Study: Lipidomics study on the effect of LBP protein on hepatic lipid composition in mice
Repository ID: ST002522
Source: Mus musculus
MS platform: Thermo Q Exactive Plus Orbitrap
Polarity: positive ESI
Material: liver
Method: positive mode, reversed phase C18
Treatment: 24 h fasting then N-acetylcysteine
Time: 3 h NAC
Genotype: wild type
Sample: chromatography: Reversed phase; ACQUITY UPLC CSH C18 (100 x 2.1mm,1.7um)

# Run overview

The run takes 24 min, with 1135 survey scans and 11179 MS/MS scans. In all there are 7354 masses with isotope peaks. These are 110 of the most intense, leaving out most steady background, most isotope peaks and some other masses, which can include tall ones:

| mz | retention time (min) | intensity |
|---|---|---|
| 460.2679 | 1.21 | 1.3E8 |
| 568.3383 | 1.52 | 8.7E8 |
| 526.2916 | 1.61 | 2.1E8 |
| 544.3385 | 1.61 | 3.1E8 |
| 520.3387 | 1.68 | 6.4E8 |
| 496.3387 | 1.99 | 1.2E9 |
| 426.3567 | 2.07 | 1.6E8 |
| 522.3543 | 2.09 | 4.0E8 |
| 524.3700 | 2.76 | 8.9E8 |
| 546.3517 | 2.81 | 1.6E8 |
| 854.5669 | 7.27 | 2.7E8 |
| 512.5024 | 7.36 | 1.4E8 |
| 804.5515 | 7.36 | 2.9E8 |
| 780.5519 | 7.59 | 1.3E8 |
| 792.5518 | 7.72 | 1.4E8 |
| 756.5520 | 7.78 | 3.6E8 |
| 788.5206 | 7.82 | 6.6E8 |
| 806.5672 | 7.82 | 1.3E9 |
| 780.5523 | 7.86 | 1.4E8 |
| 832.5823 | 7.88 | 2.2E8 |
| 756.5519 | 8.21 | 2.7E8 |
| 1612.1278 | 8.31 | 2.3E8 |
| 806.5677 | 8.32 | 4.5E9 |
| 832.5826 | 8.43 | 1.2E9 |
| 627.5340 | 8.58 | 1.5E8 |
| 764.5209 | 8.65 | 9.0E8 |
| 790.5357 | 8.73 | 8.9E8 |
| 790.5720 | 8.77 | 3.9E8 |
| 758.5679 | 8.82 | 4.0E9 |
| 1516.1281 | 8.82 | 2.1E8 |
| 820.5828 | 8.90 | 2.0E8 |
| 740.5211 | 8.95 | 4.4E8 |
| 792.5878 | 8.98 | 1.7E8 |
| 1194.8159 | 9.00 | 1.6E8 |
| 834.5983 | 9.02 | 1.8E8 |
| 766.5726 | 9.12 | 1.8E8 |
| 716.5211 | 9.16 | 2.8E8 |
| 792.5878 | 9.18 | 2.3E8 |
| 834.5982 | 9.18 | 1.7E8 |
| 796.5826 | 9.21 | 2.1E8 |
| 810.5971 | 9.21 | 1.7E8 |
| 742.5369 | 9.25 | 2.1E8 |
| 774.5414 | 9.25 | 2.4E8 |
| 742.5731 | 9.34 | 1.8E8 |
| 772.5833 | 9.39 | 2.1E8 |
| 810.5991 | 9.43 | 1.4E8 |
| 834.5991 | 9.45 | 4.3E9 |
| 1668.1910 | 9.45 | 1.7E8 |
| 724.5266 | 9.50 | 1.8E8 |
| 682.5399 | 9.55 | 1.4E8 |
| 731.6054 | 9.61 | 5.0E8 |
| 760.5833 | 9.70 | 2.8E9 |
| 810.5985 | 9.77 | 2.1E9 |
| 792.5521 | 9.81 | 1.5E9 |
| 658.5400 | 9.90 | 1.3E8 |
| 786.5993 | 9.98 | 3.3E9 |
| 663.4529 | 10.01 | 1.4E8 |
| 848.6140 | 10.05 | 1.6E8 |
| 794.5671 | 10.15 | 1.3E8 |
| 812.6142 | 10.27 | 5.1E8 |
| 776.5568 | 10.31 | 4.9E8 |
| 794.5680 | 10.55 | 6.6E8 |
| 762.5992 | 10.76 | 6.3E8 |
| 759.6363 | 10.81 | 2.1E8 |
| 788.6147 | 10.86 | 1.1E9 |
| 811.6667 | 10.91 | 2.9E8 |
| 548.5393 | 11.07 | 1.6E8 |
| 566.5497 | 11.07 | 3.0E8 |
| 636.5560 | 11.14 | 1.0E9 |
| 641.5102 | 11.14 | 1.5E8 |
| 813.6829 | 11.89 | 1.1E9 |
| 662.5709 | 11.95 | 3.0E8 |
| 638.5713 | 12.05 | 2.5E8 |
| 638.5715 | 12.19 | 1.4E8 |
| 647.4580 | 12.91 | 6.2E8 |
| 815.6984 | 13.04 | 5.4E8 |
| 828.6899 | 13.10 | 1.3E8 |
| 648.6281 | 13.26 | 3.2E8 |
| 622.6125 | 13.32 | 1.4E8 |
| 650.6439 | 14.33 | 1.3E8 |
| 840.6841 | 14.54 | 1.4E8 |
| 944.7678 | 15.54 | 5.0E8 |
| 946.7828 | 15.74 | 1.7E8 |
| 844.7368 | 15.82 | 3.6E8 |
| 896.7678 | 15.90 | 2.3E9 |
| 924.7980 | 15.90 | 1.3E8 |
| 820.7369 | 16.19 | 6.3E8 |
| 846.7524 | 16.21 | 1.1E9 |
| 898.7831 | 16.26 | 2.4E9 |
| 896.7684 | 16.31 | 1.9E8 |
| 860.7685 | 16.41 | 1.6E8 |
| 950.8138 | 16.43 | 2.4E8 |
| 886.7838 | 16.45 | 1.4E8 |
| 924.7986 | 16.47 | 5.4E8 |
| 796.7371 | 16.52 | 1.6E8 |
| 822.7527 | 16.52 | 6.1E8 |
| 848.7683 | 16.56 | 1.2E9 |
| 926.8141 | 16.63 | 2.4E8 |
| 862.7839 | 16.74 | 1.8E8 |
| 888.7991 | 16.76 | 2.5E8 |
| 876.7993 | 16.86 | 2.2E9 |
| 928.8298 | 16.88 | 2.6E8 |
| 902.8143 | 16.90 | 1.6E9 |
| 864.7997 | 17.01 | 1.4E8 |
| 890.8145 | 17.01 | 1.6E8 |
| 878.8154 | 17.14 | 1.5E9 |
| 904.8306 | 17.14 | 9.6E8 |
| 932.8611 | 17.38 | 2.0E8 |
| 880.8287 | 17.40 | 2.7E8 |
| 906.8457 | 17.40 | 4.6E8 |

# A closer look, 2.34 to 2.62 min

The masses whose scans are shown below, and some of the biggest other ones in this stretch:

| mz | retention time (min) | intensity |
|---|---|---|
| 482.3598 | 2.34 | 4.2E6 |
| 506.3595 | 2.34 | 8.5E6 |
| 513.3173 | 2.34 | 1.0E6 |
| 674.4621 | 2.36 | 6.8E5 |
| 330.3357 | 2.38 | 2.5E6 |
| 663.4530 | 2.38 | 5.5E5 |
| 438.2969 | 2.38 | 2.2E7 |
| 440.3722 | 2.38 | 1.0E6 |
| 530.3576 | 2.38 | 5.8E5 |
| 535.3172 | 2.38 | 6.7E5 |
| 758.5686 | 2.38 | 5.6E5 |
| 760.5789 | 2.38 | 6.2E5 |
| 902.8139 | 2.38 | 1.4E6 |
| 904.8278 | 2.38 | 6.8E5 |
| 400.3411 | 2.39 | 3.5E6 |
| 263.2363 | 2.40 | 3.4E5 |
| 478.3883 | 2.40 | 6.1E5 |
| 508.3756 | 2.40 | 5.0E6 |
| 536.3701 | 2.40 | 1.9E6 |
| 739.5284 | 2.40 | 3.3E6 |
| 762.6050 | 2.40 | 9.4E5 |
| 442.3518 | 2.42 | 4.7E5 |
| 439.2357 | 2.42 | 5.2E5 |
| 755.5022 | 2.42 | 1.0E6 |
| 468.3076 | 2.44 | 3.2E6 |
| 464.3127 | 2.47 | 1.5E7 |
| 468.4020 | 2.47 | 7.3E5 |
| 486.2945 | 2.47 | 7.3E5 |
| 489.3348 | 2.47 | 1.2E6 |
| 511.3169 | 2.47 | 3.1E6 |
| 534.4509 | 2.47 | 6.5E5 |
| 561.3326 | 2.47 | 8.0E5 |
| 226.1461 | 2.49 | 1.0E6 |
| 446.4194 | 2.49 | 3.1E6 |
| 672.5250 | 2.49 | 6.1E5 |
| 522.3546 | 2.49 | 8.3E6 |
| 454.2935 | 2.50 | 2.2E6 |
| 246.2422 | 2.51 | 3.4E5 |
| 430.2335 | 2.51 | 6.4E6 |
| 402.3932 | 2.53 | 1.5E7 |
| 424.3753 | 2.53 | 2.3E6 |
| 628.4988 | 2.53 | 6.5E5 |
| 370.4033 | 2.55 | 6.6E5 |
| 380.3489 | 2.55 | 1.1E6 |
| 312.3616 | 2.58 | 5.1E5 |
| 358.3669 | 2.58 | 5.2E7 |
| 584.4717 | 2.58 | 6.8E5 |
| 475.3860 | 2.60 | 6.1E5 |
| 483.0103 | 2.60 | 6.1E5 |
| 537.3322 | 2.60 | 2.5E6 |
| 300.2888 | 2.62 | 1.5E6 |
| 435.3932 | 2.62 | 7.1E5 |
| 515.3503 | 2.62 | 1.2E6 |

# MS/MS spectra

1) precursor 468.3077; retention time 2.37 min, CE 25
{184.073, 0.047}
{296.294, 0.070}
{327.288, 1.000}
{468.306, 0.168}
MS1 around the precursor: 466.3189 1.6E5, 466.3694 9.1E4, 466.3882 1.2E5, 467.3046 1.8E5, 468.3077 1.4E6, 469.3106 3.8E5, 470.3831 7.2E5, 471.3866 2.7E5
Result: [M+H]+ of LPE 17:0, C22H46NO7P (rule-based lipid annotation).
Peak assignments: 296.294 = C19H38NO+ loss of C3H9O6P; 468.306 = C22H47NO7P+ (precursor)

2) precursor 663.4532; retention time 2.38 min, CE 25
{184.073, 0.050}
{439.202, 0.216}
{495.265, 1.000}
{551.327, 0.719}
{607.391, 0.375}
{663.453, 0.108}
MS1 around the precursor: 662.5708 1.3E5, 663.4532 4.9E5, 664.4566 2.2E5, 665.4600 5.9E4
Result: [M+H]+, C42H63O4P, CC(C)(C)c1ccc(OP(=O)(Oc2ccc(C(C)(C)C)cc2C(C)(C)C)Oc2ccc(C(C)(C)C)cc2C(C)(C)C)c(C(C)(C)C)c1, Tris(2,4-di-tert-butylphenyl)phosphate [level 2]. Class: Organic acids and derivatives / Organic phosphoric acids and derivatives.
Peak assignments: 495.265 = C30H40O4P+ loss of C12H24; 551.327 = C34H48O4P+ loss of C8H16; 607.391 = C38H56O4P+ loss of C4H8; 663.453 = C42H64O4P+ (precursor)

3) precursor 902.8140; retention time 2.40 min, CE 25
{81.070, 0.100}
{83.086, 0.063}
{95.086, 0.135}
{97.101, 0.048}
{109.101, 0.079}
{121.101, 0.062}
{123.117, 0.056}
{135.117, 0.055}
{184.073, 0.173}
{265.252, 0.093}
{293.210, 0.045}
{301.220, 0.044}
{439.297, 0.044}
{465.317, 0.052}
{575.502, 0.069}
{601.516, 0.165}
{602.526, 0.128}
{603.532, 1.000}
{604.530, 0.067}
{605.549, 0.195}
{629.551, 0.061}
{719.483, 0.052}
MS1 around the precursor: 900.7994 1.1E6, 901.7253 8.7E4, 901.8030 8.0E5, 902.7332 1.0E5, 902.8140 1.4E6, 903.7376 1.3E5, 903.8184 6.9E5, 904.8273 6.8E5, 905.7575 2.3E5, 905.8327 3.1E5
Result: Lipid: TG 54:3 (C57H104O6, [M+NH4]+). Sum composition; the individual chains are not resolved.
Peak assignments: 81.070 = C6H9+; 83.086 = C6H11+; 95.086 = C7H11+; 97.101 = C7H13+; 109.101 = C8H13+; 121.101 = C9H13+; 123.117 = C9H15+; 135.117 = C10H15+; 602.526 = C39H70O4+•; 604.530 = C38H70NO4+; 605.549 = C39H73O4+; 629.551 = C41H73O4+

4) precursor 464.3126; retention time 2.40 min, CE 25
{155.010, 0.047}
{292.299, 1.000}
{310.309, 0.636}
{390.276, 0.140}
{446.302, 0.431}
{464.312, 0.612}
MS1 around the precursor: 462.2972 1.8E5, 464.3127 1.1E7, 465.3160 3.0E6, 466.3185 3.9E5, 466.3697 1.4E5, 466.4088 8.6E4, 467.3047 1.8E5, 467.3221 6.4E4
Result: C23H47NO6P+; most likely C23H46NO6P as [M+H]+. No structure assigned.

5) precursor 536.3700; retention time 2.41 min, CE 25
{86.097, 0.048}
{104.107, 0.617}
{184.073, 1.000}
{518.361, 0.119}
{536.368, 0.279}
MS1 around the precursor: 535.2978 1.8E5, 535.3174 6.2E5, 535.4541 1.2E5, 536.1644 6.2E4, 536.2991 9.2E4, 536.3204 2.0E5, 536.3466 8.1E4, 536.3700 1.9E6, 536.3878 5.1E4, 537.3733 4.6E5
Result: [M+H]+ of LPC 19:1, C27H54NO7P (rule-based lipid annotation).
Peak assignments: 86.097 = C5H12N+; 104.107 = C5H14NO+; 184.073 = C5H15NO4P+; 518.361 = C27H53NO6P+ loss of H2O; 536.368 = C27H55NO7P+ (precursor)

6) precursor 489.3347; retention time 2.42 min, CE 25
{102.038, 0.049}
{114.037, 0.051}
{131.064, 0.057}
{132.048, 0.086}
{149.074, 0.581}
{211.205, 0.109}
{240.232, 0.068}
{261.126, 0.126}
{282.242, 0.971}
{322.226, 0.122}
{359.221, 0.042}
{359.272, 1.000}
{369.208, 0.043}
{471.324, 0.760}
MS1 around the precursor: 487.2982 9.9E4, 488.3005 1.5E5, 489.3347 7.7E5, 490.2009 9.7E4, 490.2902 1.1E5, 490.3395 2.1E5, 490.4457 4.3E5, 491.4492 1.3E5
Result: C25H49N2O5S+; most likely C25H48N2O5S as [M+H]+. No structure assigned.

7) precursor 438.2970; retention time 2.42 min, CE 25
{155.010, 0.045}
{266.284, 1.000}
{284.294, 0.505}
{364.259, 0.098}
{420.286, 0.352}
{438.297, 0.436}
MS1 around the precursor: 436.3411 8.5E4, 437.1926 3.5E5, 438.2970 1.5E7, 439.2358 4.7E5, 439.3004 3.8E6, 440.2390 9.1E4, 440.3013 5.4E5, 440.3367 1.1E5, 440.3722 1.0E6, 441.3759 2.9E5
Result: LPE O-16:1, C21H44NO6P, [M+H]+ (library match). The chain is known only by its carbons and double bonds.
Peak assignments: 155.010 = C3H8O5P+; 266.284 = C18H36N+ loss of C3H9O6P; 284.294 = C18H38NO+ loss of C3H7O5P; 420.286 = C21H43NO5P+ loss of H2O; 438.297 = C21H45NO6P+ (precursor)

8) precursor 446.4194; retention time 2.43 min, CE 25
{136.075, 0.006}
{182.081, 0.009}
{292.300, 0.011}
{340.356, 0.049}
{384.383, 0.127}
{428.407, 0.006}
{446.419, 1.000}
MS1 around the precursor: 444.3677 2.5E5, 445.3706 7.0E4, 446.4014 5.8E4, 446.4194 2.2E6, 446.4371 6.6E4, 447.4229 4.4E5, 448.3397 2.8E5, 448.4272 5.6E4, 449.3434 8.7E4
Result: C26H56NO4+; most likely C26H55NO4 as [M+H]+. No structure assigned.
Peak assignments: 340.356 = C22H46NO+ loss of C4H10O3; 384.383 = C24H50NO2+ loss of C2H6O2; 446.419 = C26H56NO4+ (precursor)
Ranked candidates for C26H55NO4 [M+H]+: CCCCCCCCCCCCCCCCCCN(CCOCCO)CCOCCO (0.43); none of these (0.57)

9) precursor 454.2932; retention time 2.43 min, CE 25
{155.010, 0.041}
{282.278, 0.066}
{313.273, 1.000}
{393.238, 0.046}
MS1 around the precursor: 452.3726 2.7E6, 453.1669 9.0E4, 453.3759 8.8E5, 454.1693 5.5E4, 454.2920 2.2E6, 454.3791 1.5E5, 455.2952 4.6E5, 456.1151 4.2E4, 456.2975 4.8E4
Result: Level 3: LPE 16:0 | C21H44NO7P | [M+H]+.
Peak assignments: 155.010 = C3H8O5P+; 282.278 = C18H36NO+ loss of C3H9O6P

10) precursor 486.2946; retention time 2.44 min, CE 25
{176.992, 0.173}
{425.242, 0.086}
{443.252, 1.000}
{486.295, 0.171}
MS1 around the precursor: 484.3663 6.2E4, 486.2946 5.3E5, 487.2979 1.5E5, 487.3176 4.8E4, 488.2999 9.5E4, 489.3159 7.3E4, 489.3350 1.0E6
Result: Comes out with scan 4, and the two masses fit one molecule, C23H46NO6P, as [M+H]+ there and [M+Na]+ here. Likely the lipid LPE O-18:2 (C23H46NO6P, [M+Na]+).
Peak assignments: 176.992 = C3H7NaO5P+; 425.242 = C21H39NaO5P+ loss of C2H7NO; 443.252 = C21H41NaO6P+ loss of C2H5N; 486.295 = C23H46NNaO6P+ (precursor)

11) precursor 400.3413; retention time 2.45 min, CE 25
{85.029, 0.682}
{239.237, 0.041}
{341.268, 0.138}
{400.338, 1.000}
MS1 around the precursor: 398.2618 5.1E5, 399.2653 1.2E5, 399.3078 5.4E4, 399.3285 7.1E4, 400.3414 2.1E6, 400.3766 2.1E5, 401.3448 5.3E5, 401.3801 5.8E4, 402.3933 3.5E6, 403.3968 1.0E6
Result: Lipid: CAR 16:0 (C23H45NO4, [M+H]+). The spectrum gives chain length, not branching or attachment site.
Peak assignments: 85.029 = C4H5O2+; 239.237 = C16H31O+ loss of C7H15NO3; 341.268 = C20H37O4+ loss of C3H9N; 400.338 = C23H46NO4+ (precursor)

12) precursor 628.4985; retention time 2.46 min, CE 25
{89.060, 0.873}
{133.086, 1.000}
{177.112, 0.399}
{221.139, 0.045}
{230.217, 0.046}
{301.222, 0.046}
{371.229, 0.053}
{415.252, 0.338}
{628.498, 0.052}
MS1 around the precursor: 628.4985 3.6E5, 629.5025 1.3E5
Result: [M+NH4]+ of C32H66O10; a weak lead is CCCCCCCCCCCCCCOCCOCCOCCOCCOCCOCCOCCOCCOCCO or something close to it. Likely class: Organooxygen compounds.
Peak assignments: 89.060 = C4H9O2+; 133.086 = C6H13O3+; 177.112 = C8H17O4+; 221.139 = C10H21O5+; 371.229 = C16H35O9+; 628.498 = C32H70NO10+ (precursor)

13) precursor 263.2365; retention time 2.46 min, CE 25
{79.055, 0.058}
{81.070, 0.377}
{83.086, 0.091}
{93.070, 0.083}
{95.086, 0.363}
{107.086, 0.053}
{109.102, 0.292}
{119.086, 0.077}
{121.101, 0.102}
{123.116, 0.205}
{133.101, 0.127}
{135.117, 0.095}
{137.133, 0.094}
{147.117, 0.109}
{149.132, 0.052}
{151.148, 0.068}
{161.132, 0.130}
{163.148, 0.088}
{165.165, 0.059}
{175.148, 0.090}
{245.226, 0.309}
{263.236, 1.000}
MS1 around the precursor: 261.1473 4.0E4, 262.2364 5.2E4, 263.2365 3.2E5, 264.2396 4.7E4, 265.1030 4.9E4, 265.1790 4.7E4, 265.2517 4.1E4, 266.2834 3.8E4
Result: Ion formula C18H31O+; adduct and structure open. Likely class: Fatty Acyls.
Peak assignments: 79.055 = C6H7+ loss of C12H24O; 81.070 = C6H9+ loss of C12H22O; 83.086 = C6H11+ loss of C12H20O; 93.070 = C7H9+ loss of C11H22O; 95.086 = C7H11+ loss of C11H20O; 107.086 = C8H11+ loss of C10H20O; 109.102 = C8H13+ loss of C10H18O; 119.086 = C9H11+ loss of C9H20O; 121.101 = C9H13+ loss of C9H18O; 123.116 = C9H15+ loss of C9H16O; 133.101 = C10H13+ loss of C8H18O; 135.117 = C10H15+ loss of C8H16O; 137.133 = C10H17+ loss of C8H14O; 147.117 = C11H15+ loss of C7H16O; 149.132 = C11H17+ loss of C7H14O; 151.148 = C11H19+ loss of C7H12O; 161.132 = C12H17+ loss of C6H14O; 163.148 = C12H19+ loss of C6H12O; 165.165 = C12H21+ loss of C6H10O; 175.148 = C13H19+ loss of C5H12O; 245.226 = C18H29+ loss of H2O; 263.236 = C18H31O+ (precursor)

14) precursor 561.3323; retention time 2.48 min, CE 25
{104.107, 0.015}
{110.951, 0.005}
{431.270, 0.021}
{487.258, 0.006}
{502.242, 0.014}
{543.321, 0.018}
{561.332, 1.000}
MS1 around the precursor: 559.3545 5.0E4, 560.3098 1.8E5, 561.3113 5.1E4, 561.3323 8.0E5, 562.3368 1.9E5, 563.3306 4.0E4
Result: Low-mass fragments fit 104.107 C5H14NO+. Possible markers: 104.107 (choline). Formula candidates: C34H45N2O5+, score 0.32.

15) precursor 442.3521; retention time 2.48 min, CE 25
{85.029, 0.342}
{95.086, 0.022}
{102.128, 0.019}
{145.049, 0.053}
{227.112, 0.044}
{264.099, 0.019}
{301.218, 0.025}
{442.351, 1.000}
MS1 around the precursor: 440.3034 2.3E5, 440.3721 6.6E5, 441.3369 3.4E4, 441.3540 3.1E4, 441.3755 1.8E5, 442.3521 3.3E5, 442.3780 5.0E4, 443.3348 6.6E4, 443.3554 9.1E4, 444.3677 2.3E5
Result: Low-mass fragments fit 102.128 C6H16N+, 95.086 C7H11+, 85.029 C4H5O2+. Formula candidates: C25H48NO5+, score 0.48.

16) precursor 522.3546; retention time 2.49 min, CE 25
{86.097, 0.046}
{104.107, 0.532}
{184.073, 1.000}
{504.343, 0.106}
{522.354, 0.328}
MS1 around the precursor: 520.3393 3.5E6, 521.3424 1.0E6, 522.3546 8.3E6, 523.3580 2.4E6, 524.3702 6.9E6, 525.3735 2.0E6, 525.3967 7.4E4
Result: LPC 18:1, C26H52NO7P, [M+H]+; lysophosphatidylcholine by its class-specific fragments.
Peak assignments: 86.097 = C5H12N+; 104.107 = C5H14NO+; 184.073 = C5H15NO4P+; 522.354 = C26H53NO7P+ (precursor)

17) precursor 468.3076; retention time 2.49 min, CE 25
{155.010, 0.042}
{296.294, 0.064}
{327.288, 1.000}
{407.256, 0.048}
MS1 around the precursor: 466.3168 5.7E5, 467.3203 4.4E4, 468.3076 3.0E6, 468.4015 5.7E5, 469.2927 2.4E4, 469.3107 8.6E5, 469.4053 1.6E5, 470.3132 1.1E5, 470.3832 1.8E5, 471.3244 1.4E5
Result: Level 3: LPE 17:0 | C22H46NO7P | [M+H]+.
Peak assignments: 155.010 = C3H8O5P+; 407.256 = C20H40O6P+ loss of C2H7NO

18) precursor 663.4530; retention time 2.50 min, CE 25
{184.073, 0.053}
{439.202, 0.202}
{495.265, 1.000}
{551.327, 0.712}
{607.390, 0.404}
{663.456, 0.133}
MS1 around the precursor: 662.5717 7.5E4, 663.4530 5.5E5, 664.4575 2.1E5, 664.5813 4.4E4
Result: Tris(2,4-di-tert-butylphenyl)phosphate, C42H63O4P, [M+H]+, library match (level 2). SMILES CC(C)(C)c1ccc(OP(=O)(Oc2ccc(C(C)(C)C)cc2C(C)(C)C)Oc2ccc(C(C)(C)C)cc2C(C)(C)C)c(C(C)(C)C)c1.
Peak assignments: 439.202 = C26H32O4P+; 495.265 = C30H40O4P+ loss of C12H24; 551.327 = C34H48O4P+ loss of C8H16; 607.390 = C38H56O4P+ loss of C4H8; 663.456 = C42H64O4P+ (precursor)

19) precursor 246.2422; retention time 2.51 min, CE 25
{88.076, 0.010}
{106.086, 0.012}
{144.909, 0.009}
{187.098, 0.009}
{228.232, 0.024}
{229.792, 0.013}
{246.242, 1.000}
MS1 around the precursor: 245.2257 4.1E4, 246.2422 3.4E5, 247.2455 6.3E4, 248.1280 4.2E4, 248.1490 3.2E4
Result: Ion formula C14H32NO2+; adduct and structure open. Likely class: Fatty Acyls.
Peak assignments: 228.232 = C14H30NO+ loss of H2O; 246.242 = C14H32NO2+ (precursor)

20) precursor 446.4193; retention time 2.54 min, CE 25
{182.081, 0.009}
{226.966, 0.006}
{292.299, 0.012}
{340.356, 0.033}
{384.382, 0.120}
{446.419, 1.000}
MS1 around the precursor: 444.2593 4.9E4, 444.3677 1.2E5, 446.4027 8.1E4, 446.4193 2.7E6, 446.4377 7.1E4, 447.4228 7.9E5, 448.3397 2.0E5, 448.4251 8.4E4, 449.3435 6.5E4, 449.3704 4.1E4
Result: Ion formula probably C26H56NO4+. A better scan would help confirm this.

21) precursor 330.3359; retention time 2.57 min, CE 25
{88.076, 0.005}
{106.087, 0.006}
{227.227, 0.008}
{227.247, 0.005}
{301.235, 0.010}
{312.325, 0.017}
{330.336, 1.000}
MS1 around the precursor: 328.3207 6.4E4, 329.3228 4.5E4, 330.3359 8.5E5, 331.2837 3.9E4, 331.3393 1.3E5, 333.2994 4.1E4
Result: Ion formula probably C20H44NO2+.
Peak assignments: 88.076 = C4H10NO+; 106.087 = C4H12NO2+; 312.325 = C20H42NO+ loss of H2O; 330.336 = C20H44NO2+ (precursor)

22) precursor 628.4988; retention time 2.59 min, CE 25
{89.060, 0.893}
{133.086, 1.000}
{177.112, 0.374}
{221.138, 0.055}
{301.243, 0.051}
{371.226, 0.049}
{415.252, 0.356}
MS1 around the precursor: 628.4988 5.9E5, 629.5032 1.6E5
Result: [M+NH4]+ of C32H66O10; a weak lead is CCCCCCCCCCCCCCOCCOCCOCCOCCOCCOCCOCCOCCOCCO or something close to it. Likely class: Organooxygen compounds.
Peak assignments: 89.060 = C4H9O2+; 133.086 = C6H13O3+; 177.112 = C8H17O4+; 221.138 = C10H21O5+

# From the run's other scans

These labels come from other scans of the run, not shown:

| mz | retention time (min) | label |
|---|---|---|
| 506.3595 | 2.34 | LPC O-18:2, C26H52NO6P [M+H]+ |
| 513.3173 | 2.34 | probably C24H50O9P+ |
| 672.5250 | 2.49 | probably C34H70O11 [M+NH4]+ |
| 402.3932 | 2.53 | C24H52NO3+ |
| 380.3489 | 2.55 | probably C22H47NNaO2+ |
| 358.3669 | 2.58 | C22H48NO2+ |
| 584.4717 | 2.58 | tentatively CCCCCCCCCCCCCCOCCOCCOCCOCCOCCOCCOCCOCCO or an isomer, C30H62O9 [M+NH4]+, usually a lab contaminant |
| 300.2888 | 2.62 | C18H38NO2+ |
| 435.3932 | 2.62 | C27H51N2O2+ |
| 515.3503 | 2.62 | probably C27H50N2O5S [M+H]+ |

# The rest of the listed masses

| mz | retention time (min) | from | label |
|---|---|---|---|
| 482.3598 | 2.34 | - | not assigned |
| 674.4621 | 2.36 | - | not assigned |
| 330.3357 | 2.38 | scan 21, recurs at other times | tentatively C20H44NO2+ (perhaps background, or a peak's tail) |
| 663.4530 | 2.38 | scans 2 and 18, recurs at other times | putatively Tris(2,4-di-tert-butylphenyl)phosphate, C42H63O4P [M+H]+, usually a lab contaminant (perhaps background, or a peak's tail) |
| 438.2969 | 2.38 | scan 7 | putatively LPE O-16:1, C21H44NO6P [M+H]+ |
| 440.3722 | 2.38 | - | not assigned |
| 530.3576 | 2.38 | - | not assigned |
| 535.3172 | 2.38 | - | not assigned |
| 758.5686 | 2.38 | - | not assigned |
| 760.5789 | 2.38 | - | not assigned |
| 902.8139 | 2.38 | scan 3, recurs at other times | TG 54:3, C57H104O6 [M+NH4]+ (perhaps background, or a peak's tail) |
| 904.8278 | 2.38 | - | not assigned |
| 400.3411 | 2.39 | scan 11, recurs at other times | CAR 16:0, C23H45NO4 [M+H]+ (perhaps background, or a peak's tail) |
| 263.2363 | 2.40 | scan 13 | C18H31O+ |
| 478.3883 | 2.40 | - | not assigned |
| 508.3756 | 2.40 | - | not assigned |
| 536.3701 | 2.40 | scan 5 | LPC 19:1, C27H54NO7P [M+H]+ |
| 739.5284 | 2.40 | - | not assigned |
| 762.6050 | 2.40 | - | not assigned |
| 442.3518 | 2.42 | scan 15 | not assigned |
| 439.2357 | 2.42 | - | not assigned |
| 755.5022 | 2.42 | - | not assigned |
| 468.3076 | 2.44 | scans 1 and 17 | LPE 17:0, C22H46NO7P [M+H]+ |
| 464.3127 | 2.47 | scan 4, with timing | probably [M+H]+ of the molecule that gives 486.2945 (likely LPE O-18:2) |
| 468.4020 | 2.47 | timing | probably [M+Na]+ of the molecule that gives 446.4194 (C26H55NO4) |
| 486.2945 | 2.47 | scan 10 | likely LPE O-18:2, C23H46NO6P [M+Na]+ |
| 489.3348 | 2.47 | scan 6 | probably C25H48N2O5S [M+H]+ |
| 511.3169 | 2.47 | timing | probably [M+Na]+ of the molecule that gives 489.3348 (C25H48N2O5S) |
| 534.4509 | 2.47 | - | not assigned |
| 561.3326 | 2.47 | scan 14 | not assigned |
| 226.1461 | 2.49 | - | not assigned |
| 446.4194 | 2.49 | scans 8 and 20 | probably C26H55NO4 [M+H]+ |
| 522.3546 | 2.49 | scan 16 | LPC 18:1, C26H52NO7P [M+H]+ |
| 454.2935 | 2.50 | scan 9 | LPE 16:0, C21H44NO7P [M+H]+ |
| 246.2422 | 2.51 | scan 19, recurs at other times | C14H32NO2+ (perhaps background, or a peak's tail) |
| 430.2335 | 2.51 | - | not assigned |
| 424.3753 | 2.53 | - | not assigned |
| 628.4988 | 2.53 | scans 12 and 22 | tentatively CCCCCCCCCCCCCCOCCOCCOCCOCCOCCOCCOCCOCCOCCO or an isomer, C32H66O10 [M+NH4]+, usually a lab contaminant |
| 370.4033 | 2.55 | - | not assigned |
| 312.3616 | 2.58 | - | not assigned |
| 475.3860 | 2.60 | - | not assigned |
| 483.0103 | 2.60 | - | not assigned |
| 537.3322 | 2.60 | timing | probably [M+Na]+ of the molecule that gives 515.3503 (C27H50N2O5S) |

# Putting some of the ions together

- At 2.47 min, 2 masses probably come from one molecule, likely LPE O-18:2 (C23H46NO6P): 486.2945 [M+Na]+ and 464.3127 [M+H]+.
- At 2.47 min, 2 masses probably come from one molecule, C25H48N2O5S: 489.3348 [M+H]+ and 511.3169 [M+Na]+.
- At 2.49 min, 2 masses probably come from one molecule, C26H55NO4: 446.4194 [M+H]+ and 468.4020 [M+Na]+.
- At 2.62 min, 2 masses probably come from one molecule, C27H50N2O5S: 515.3503 [M+H]+ and 537.3322 [M+Na]+.